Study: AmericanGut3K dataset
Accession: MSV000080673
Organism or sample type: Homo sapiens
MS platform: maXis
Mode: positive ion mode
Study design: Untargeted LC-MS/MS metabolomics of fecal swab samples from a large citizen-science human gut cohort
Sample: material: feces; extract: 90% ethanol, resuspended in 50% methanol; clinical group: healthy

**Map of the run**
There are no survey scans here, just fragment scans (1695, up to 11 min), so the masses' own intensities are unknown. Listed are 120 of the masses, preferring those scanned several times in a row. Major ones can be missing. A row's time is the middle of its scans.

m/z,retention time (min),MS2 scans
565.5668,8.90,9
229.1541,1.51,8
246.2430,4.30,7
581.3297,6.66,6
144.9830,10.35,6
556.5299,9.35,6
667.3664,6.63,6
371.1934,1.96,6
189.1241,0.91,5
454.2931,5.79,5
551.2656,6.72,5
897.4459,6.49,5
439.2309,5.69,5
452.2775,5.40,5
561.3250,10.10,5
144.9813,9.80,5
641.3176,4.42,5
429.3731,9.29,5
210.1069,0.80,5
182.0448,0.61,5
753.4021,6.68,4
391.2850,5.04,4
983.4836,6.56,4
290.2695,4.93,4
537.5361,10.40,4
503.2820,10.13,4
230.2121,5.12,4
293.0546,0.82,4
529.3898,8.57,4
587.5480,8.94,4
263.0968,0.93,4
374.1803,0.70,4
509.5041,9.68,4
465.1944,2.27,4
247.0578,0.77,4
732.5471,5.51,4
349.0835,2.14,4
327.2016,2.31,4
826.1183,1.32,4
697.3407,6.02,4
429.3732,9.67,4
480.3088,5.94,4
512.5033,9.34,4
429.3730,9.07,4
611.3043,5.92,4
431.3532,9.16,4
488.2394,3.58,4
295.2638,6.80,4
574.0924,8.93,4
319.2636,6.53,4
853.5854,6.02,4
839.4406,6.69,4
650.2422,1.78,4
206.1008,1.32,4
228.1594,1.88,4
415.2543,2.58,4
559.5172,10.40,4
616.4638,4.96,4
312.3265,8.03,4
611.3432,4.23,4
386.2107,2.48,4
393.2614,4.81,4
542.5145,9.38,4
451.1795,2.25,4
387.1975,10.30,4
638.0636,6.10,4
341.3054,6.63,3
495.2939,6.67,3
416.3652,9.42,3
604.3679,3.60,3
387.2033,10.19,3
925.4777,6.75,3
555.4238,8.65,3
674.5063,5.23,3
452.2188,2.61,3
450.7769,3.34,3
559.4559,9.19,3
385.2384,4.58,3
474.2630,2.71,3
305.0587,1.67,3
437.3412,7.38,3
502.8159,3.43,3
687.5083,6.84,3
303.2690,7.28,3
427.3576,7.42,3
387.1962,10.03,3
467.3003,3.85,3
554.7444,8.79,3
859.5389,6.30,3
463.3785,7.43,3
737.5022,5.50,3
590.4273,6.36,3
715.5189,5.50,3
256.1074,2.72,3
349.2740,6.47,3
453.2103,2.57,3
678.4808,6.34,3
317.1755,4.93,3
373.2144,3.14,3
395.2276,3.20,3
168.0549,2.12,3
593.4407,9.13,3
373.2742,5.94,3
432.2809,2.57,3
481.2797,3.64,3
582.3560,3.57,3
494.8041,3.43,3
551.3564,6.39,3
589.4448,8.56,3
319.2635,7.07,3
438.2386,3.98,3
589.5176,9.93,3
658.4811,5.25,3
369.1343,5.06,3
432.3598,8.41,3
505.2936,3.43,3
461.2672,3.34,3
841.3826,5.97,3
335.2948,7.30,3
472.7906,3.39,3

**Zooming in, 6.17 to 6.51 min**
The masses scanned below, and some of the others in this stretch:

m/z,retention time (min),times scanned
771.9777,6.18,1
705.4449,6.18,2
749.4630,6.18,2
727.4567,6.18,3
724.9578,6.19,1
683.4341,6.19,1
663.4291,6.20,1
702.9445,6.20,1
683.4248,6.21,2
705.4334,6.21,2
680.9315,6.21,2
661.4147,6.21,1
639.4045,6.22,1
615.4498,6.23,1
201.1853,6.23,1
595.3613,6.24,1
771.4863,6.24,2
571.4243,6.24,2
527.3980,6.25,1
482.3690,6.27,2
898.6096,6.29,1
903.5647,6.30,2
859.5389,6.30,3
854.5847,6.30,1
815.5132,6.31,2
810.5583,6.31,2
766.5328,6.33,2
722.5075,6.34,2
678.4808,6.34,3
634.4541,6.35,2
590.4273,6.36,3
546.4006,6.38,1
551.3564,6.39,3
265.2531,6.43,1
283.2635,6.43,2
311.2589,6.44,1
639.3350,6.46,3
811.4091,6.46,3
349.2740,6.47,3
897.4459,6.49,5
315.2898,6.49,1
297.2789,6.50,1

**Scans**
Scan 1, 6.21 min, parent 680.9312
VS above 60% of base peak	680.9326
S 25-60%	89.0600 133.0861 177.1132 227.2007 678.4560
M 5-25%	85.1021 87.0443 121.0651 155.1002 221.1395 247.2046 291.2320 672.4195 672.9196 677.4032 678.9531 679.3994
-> Low-mass fragments fit 133.0861 C6H13O3+, 121.0651 C8H9O+, 89.0600 C4H9O2+, 87.0443 C4H7O2+. Often a marker: 133.0861 (polyethylene glycol unit), 89.0600 (polyethylene glycol unit); isomers are possible. Formula: undetermined. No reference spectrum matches.

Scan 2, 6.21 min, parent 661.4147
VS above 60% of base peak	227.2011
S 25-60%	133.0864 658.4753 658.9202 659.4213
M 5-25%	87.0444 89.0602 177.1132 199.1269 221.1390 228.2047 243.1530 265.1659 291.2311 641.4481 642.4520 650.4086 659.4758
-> Low-mass fragments fit 133.0864 C6H13O3+, 89.0602 C4H9O2+, 87.0444 C4H7O2+. Often a marker: 133.0864 (polyethylene glycol unit), 89.0602 (polyethylene glycol unit); isomers are possible. Formula: undetermined. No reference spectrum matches.

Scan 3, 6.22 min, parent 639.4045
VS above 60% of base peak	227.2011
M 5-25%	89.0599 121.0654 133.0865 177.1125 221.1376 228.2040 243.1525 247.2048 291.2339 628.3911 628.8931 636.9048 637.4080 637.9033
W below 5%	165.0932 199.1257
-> Tentatively Nonoxynol-9, CCCCCCCCCc1ccc(OCCOCCOCCOCCOCCOCCOCCOCCOCCO)cc1 (C33H60O10, [M+Na]+).
Peak assignments: 247.2048 C17H27O+; 227.2011 C14H27O2+; 221.1376 C10H21O5+; 177.1125 C8H17O4+; 133.0865 C6H13O3+; 121.0654 C8H9O+; 89.0599 C4H9O2+
Ranked candidates for C33H60O10 [M+Na]+: Nonoxynol-9, CCCCCCCCCc1ccc(OCCOCCOCCOCCOCCOCCOCCOCCOCCO)cc1 (0.65); not listed (0.35)

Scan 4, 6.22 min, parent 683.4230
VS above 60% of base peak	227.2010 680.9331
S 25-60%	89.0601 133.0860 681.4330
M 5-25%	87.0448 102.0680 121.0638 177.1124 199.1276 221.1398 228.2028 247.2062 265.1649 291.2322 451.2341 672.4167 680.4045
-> Low-mass fragments fit 133.0860 C6H13O3+, 89.0601 C4H9O2+, 87.0448 C4H7O2+. Often a marker: 133.0860 (polyethylene glycol unit), 89.0601 (polyethylene glycol unit); isomers are possible. Formula: undetermined. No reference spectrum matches.

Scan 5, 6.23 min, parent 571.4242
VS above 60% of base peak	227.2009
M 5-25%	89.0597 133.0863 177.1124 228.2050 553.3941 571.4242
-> Low-mass fragments fit 133.0863 C6H13O3+, 89.0597 C4H9O2+. Formula: undetermined. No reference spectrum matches.

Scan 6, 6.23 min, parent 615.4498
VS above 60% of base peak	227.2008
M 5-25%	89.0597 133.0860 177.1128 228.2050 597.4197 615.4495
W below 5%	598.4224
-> Low-mass fragments fit 133.0860 C6H13O3+, 89.0597 C4H9O2+. Formula: undetermined. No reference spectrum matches.

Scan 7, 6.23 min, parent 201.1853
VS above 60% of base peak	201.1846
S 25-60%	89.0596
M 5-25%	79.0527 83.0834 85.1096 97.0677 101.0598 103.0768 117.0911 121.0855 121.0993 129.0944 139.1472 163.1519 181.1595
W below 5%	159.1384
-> [M+H]+ of C12H24O2; a weak lead is Dodecanoic acid, CCCCCCCCCCCC(=O)O or something close to it.
Peak assignments: 201.1846 C12H25O2+ (precursor); 159.1384 C9H19O2+; 139.1472 C10H19+; 117.0911 C6H13O2+; 101.0598 C5H9O2+
Ranked candidates for C12H24O2 [M+H]+: Dodecanoic acid, CCCCCCCCCCCC(=O)O (0.25); Decyl acetate, CCCCCCCCCCOC(C)=O (0.11); Methyl undecanoate, CCCCCCCCCCC(=O)OC (0.08); Octyl butyrate, CCCCCCCCOC(=O)CCC (0.05); not listed (0.51)

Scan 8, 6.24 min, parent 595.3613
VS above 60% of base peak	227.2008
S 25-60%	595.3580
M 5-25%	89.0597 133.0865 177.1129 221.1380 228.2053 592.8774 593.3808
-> Low-mass fragments fit 133.0865 C6H13O3+, 89.0597 C4H9O2+. Often a marker: 133.0865 (polyethylene glycol unit); isomers are possible. Formula: undetermined. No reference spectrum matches.

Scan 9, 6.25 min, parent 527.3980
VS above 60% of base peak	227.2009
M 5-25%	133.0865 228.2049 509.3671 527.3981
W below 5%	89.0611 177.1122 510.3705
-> Ion formula probably C26H56NO9+. What was isolated is the M+1 isotope of that ion.

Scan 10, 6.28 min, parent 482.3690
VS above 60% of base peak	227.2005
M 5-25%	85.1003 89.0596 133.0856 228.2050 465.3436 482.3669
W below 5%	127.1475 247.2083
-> Likely CCCCCCCCCCCC(=O)OCCOCCOCCOCCOCCOCCO or a close isomer (C24H48O8, [M+NH4]+).
Peak assignments: 482.3669 C24H52NO8+ (precursor); 465.3436 C24H49O8+; 227.2005 C14H27O2+; 133.0856 C6H13O3+; 127.1475 C9H19+; 89.0596 C4H9O2+; 85.1003 C6H13+

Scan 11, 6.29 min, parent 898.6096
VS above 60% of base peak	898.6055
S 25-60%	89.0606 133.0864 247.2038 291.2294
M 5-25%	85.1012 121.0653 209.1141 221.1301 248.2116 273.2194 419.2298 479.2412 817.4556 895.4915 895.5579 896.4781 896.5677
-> C45H88NO16+; most likely C45H84O16 as [M+NH4]+. No structure assigned.
Peak assignments: 898.6055 C45H88NO16+ (precursor); 479.2412 C29H35O6+; 419.2298 C23H33NO6+•; 291.2294 C19H31O2+; 273.2194 C19H29O+; 248.2116 C17H28O+•; 247.2038 C17H27O+; 133.0864 C6H13O3+; 121.0653 C8H9O+; 85.1012 C6H13+
Ranked candidates for C45H84O16 [M+NH4]+: CCCCCCCCCc1ccc(OCCOCCOCCOCCOCCOCCOCCOCCOCCOCCOCCOCCOCCOCCOCCO)cc1 (0.44); CCCCCCCCCc1ccccc1OCCOCCOCCOCCOCCOCCOCCOCCOCCOCCOCCOCCOCCOCCOCCO (0.05); not listed (0.51)

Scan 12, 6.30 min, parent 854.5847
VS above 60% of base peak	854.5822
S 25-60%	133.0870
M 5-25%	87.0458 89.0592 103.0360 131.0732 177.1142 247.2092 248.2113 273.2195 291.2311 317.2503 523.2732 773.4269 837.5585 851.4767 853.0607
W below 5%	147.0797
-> Ion formula probably C43H84NO15+. This scan alone may not settle the call.

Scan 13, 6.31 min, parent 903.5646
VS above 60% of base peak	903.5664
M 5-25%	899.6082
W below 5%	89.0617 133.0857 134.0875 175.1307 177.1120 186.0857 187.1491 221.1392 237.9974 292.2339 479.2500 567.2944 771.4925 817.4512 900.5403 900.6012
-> Appears at about the same time as scan 11, and the two masses fit one molecule, C45H84O16, as [M+NH4]+ there and [M+Na]+ here. So this ion is probably C45H84NaO16+.

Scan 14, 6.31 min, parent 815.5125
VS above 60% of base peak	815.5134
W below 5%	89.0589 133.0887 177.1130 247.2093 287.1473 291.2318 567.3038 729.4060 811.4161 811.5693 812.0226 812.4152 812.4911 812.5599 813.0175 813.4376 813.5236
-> Ion formula probably C41H76NaO14+. Another ion of the same compound would help confirm this.

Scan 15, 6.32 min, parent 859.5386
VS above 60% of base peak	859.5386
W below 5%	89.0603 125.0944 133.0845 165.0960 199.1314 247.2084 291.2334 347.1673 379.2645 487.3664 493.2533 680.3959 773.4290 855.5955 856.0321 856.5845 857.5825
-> Ion formula probably C43H80NaO15+. This scan alone may not settle the call.

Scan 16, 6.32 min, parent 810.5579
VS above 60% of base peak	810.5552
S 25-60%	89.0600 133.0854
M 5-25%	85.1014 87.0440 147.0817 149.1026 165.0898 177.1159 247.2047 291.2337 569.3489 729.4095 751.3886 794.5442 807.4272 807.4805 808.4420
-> Ion formula probably C41H80NO14+. This scan alone may not settle the call.

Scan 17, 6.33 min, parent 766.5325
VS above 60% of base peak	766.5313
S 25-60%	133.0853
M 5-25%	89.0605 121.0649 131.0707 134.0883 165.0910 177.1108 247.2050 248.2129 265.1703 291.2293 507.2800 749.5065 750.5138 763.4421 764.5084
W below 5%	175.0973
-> Ion formula probably C39H76NO13+.
Peak assignments: 766.5313 C39H76NO13+ (precursor); 749.5065 C39H73O13+; 507.2800 C24H43O11+; 291.2293 C19H31O2+; 248.2129 C17H28O+•; 247.2050 C17H27O+; 177.1108 C8H17O4+; 165.0910 C10H13O2+; 133.0853 C6H13O3+; 131.0707 C6H11O3+; 121.0649 C8H9O+; 89.0605 C4H9O2+
Ranked candidates for C39H72O13 [M+NH4]+: CCCCCCCCCc1ccc(OCCOCCOCCOCCOCCOCCOCCOCCOCCOCCOCCOCCO)cc1 (0.48); not listed (0.52)

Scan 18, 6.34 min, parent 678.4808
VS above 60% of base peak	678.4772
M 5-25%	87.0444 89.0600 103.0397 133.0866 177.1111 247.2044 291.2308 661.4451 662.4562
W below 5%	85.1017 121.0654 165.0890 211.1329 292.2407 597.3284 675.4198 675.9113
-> [M+NH4]+ of C35H64O11; a weak lead is CCCCCCCCCc1ccc(OCCOCCOCCOCCOCCOCCOCCOCCOCCOCCO)cc1 or something close to it.
Peak assignments: 678.4772 C35H68NO11+ (precursor); 292.2407 C19H32O2+•; 291.2308 C19H31O2+; 247.2044 C17H27O+; 211.1329 C12H19O3+; 177.1111 C8H17O4+; 133.0866 C6H13O3+; 121.0654 C8H9O+; 103.0397 C4H7O3+; 89.0600 C4H9O2+; 87.0444 C4H7O2+; 85.1017 C6H13+
Ranked candidates for C35H64O11 [M+NH4]+: CCCCCCCCCc1ccc(OCCOCCOCCOCCOCCOCCOCCOCCOCCOCCO)cc1 (0.34); CC(C)C(C)CC(C)(C)c1ccc(OCCOCCOCCOCCOCCOCCOCCOCCOCCOCCO)cc1 (0.06); CC(C)CC(C)CC(C)c1ccc(OCCOCCOCCOCCOCCOCCOCCOCCOCCOCCO)cc1 (0.05); CC(C)CCCCCCc1ccc(OCCOCCOCCOCCOCCOCCOCCOCCOCCOCCO)cc1 (0.05); CCCCCCC(C)(C)c1ccc(OCCOCCOCCOCCOCCOCCOCCOCCOCCOCCO)cc1 (0.05); not listed (0.45)

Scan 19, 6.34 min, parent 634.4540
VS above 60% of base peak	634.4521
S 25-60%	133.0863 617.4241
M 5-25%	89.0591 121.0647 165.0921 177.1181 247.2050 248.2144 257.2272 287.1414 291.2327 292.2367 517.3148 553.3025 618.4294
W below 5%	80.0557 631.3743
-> [M+NH4]+ of C33H60O10: Nonoxynol-9, CCCCCCCCCc1ccc(OCCOCCOCCOCCOCCOCCOCCOCCOCCO)cc1, or an isomer much like it.
Peak assignments: 634.4521 C33H64NO10+ (precursor); 617.4241 C33H61O10+; 291.2327 C19H31O2+; 287.1414 C21H19O+; 257.2272 C19H29+; 248.2144 C17H28O+•; 247.2050 C17H27O+; 133.0863 C6H13O3+; 121.0647 C8H9O+; 89.0591 C4H9O2+
Ranked candidates for C33H60O10 [M+NH4]+: Nonoxynol-9, CCCCCCCCCc1ccc(OCCOCCOCCOCCOCCOCCOCCOCCOCCO)cc1 (0.42); CCCCCCC(C)(C)c1ccc(OCCOCCOCCOCCOCCOCCOCCOCCOCCO)cc1 (0.08); CCC(C)CC(C)(CC)c1ccc(OCCOCCOCCOCCOCCOCCOCCOCCOCCO)cc1 (0.04); not listed (0.46)

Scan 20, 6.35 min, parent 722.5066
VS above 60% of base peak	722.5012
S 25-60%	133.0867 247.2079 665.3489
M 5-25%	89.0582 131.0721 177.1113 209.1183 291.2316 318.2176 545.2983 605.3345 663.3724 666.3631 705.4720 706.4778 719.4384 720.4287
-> Ion formula C37H72NO12+; adduct and structure open. This scan alone may not settle the call.

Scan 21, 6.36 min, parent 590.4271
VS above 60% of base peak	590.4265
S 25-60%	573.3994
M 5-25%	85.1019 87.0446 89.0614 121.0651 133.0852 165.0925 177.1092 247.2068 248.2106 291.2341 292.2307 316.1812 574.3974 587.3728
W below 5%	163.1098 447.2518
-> Ion formula C31H60NO9+; adduct and structure open. This scan alone may not settle the call.
Peak assignments: 590.4265 C31H60NO9+ (precursor); 574.3974 C30H56NO9+; 573.3994 C31H57O9+; 316.1812 C23H24O+•; 121.0651 C8H9O+; 87.0446 C4H7O2+; 85.1019 C6H13+

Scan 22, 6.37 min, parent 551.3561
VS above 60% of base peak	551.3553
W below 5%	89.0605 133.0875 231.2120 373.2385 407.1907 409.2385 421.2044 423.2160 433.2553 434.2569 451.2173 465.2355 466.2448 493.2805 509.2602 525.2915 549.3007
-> Ion formula probably C31H51O8+. This scan alone may not settle the call.

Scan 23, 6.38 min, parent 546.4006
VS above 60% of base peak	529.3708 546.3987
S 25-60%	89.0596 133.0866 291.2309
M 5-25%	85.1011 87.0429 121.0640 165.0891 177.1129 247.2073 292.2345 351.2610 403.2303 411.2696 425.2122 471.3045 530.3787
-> C29H56NO8+; most likely C29H52O8 as [M+NH4]+. No structure assigned.
Peak assignments: 546.3987 C29H56NO8+ (precursor); 529.3708 C29H53O8+; 403.2303 C20H35O8+; 291.2309 C19H31O2+; 121.0640 C8H9O+; 87.0429 C4H7O2+; 85.1011 C6H13+
Ranked candidates for C29H52O8 [M+NH4]+: CCCCCCC(C)(C)c1ccc(OCCOCCOCCOCCOCCOCCOCCO)cc1 (0.21); CCCCCCCCCc1ccc(OCCOCCOCCOCCOCCOCCOCCO)cc1 (0.12); not listed (0.67)

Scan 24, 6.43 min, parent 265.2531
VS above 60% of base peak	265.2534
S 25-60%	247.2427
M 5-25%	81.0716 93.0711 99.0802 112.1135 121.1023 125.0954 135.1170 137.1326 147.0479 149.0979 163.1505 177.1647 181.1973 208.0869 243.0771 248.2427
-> Ion formula C18H33O+; adduct and structure open.

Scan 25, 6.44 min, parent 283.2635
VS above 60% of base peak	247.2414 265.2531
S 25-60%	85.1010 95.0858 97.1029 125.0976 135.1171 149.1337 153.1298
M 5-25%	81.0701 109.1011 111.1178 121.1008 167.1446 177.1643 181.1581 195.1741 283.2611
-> C18H35O2+; most likely C18H34O2 as [M+H]+. No structure assigned.
Peak assignments: 283.2611 C18H35O2+ (precursor); 265.2531 C18H33O+; 247.2414 C18H31+; 195.1741 C13H23O+; 181.1581 C12H21O+; 135.1171 C10H15+; 121.1008 C9H13+; 109.1011 C8H13+; 95.0858 C7H11+; 85.1010 C6H13+; 81.0701 C6H9+

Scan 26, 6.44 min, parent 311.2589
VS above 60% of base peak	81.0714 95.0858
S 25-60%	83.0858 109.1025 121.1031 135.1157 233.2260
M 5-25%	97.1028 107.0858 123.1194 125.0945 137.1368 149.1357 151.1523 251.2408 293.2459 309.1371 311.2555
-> Ion formula C19H35O3+; adduct and structure open. This scan alone may not settle the call.

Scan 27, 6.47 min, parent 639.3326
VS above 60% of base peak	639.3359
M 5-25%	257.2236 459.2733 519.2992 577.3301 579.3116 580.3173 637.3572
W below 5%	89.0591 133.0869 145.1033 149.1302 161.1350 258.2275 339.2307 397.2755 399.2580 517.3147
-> Ion formula probably C31H52NaO12+. This scan alone may not settle the call.
Peak assignments: 639.3359 C31H52NaO12+ (precursor); 579.3116 C29H48NaO10+; 577.3301 C30H50NaO9+; 459.2733 C25H40NaO6+; 399.2580 C18H39O9+; 89.0591 C4H9O2+

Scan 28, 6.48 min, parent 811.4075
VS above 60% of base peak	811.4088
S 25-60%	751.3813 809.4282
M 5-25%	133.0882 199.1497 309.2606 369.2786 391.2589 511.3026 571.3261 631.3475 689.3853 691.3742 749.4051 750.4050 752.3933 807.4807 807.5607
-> Ion formula probably C39H64NaO16+.
Peak assignments: 811.4088 C39H64NaO16+ (precursor); 751.3813 C37H60NaO14+; 750.4050 C36H62O16+•; 749.4051 C38H62NaO13+; 631.3475 C33H52NaO10+; 571.3261 C31H48NaO8+; 511.3026 C29H44NaO6+; 391.2589 C25H36NaO2+; 369.2786 C25H37O2+

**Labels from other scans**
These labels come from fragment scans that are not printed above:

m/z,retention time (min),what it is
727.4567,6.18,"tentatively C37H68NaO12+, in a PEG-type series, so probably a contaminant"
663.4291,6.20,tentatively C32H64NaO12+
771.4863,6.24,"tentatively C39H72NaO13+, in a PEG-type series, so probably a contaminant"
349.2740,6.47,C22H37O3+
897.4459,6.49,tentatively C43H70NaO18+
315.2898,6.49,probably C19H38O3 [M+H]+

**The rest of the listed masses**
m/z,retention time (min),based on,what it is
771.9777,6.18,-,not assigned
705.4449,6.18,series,"probably an ethoxylated polymer, one of a series with steps of C2H4O"
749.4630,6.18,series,"probably an ethoxylated polymer, one of a series with steps of C2H4O"
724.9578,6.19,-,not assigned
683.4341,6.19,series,"probably an ethoxylated polymer, one of a series with steps of C2H4O"
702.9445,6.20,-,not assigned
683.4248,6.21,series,"probably an ethoxylated polymer, one of a series with steps of C2H4O"
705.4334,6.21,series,"probably an ethoxylated polymer, one of a series with steps of C2H4O"
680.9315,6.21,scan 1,not assigned
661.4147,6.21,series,"probably an ethoxylated polymer, one of a series with steps of C2H4O"
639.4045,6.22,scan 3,"tentatively Nonoxynol-9, C33H60O10 [M+Na]+, usually a lab contaminant"
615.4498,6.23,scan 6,not assigned
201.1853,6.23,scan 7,"tentatively Dodecanoic acid or an isomer, C12H24O2 [M+H]+"
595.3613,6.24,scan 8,not assigned
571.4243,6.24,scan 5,not assigned
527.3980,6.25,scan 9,perhaps an isotope peak of C26H56NO9+
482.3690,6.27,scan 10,"likely CCCCCCCCCCCC(=O)OCCOCCOCCOCCOCCOCCO or an isomer, C24H48O8 [M+NH4]+, usually a lab contaminant"
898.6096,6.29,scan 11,"probably C45H84O16 [M+NH4]+, in a PEG-type series, so probably a contaminant"
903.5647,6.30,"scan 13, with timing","probably [M+Na]+ of the molecule that gives 898.6096 (C45H84O16), in a PEG-type series, so probably a contaminant"
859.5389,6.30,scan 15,"tentatively C43H80NaO15+, in a PEG-type series, so probably a contaminant"
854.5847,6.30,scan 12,"tentatively C43H84NO15+, in a PEG-type series, so probably a contaminant"
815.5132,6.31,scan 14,"tentatively C41H76NaO14+, in a PEG-type series, so probably a contaminant"
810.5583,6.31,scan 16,"tentatively C41H80NO14+, in a PEG-type series, so probably a contaminant"
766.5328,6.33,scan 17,"tentatively C39H76NO13+, in a PEG-type series, so probably a contaminant"
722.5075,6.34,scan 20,"probably C37H72NO12+, in a PEG-type series, so probably a contaminant"
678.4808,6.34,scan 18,"tentatively CCCCCCCCCc1ccc(OCCOCCOCCOCCOCCOCCOCCOCCOCCOCCO)cc1 or an isomer, C35H64O11 [M+NH4]+, usually a lab contaminant"
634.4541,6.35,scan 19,"Nonoxynol-9 or an isomer, C33H60O10 [M+NH4]+, usually a lab contaminant"
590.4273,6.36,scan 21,"probably C31H60NO9+, in a PEG-type series, so probably a contaminant"
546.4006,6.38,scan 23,"probably C29H52O8 [M+NH4]+, in a PEG-type series, so probably a contaminant"
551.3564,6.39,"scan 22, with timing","tentatively C31H51O8+, though it may just be [M+Na]+ of the molecule that gives 546.4006 (C29H52O8)"
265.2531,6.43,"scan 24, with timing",probably [M+H-H2O]+ of the molecule that gives 283.2635 (C18H34O2)
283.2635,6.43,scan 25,probably C18H34O2 [M+H]+
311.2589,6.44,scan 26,probably C19H35O3+
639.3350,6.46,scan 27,tentatively C31H52NaO12+
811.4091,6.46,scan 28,tentatively C39H64NaO16+
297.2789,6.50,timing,probably [M+H-H2O]+ of the molecule that gives 315.2898 (C19H38O3)

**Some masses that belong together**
- At 6.29 min, 2 masses probably come from one molecule, C45H84O16, in a PEG-type series, so probably a contaminant: 898.6096 [M+NH4]+ and 903.5647 [M+Na]+.
- At 6.43 min, 2 masses probably come from one molecule, C18H34O2: 283.2635 [M+H]+ and 265.2531 [M+H-H2O]+.
- At 6.49 min, 2 masses probably come from one molecule, C19H38O3: 315.2898 [M+H]+ and 297.2789 [M+H-H2O]+.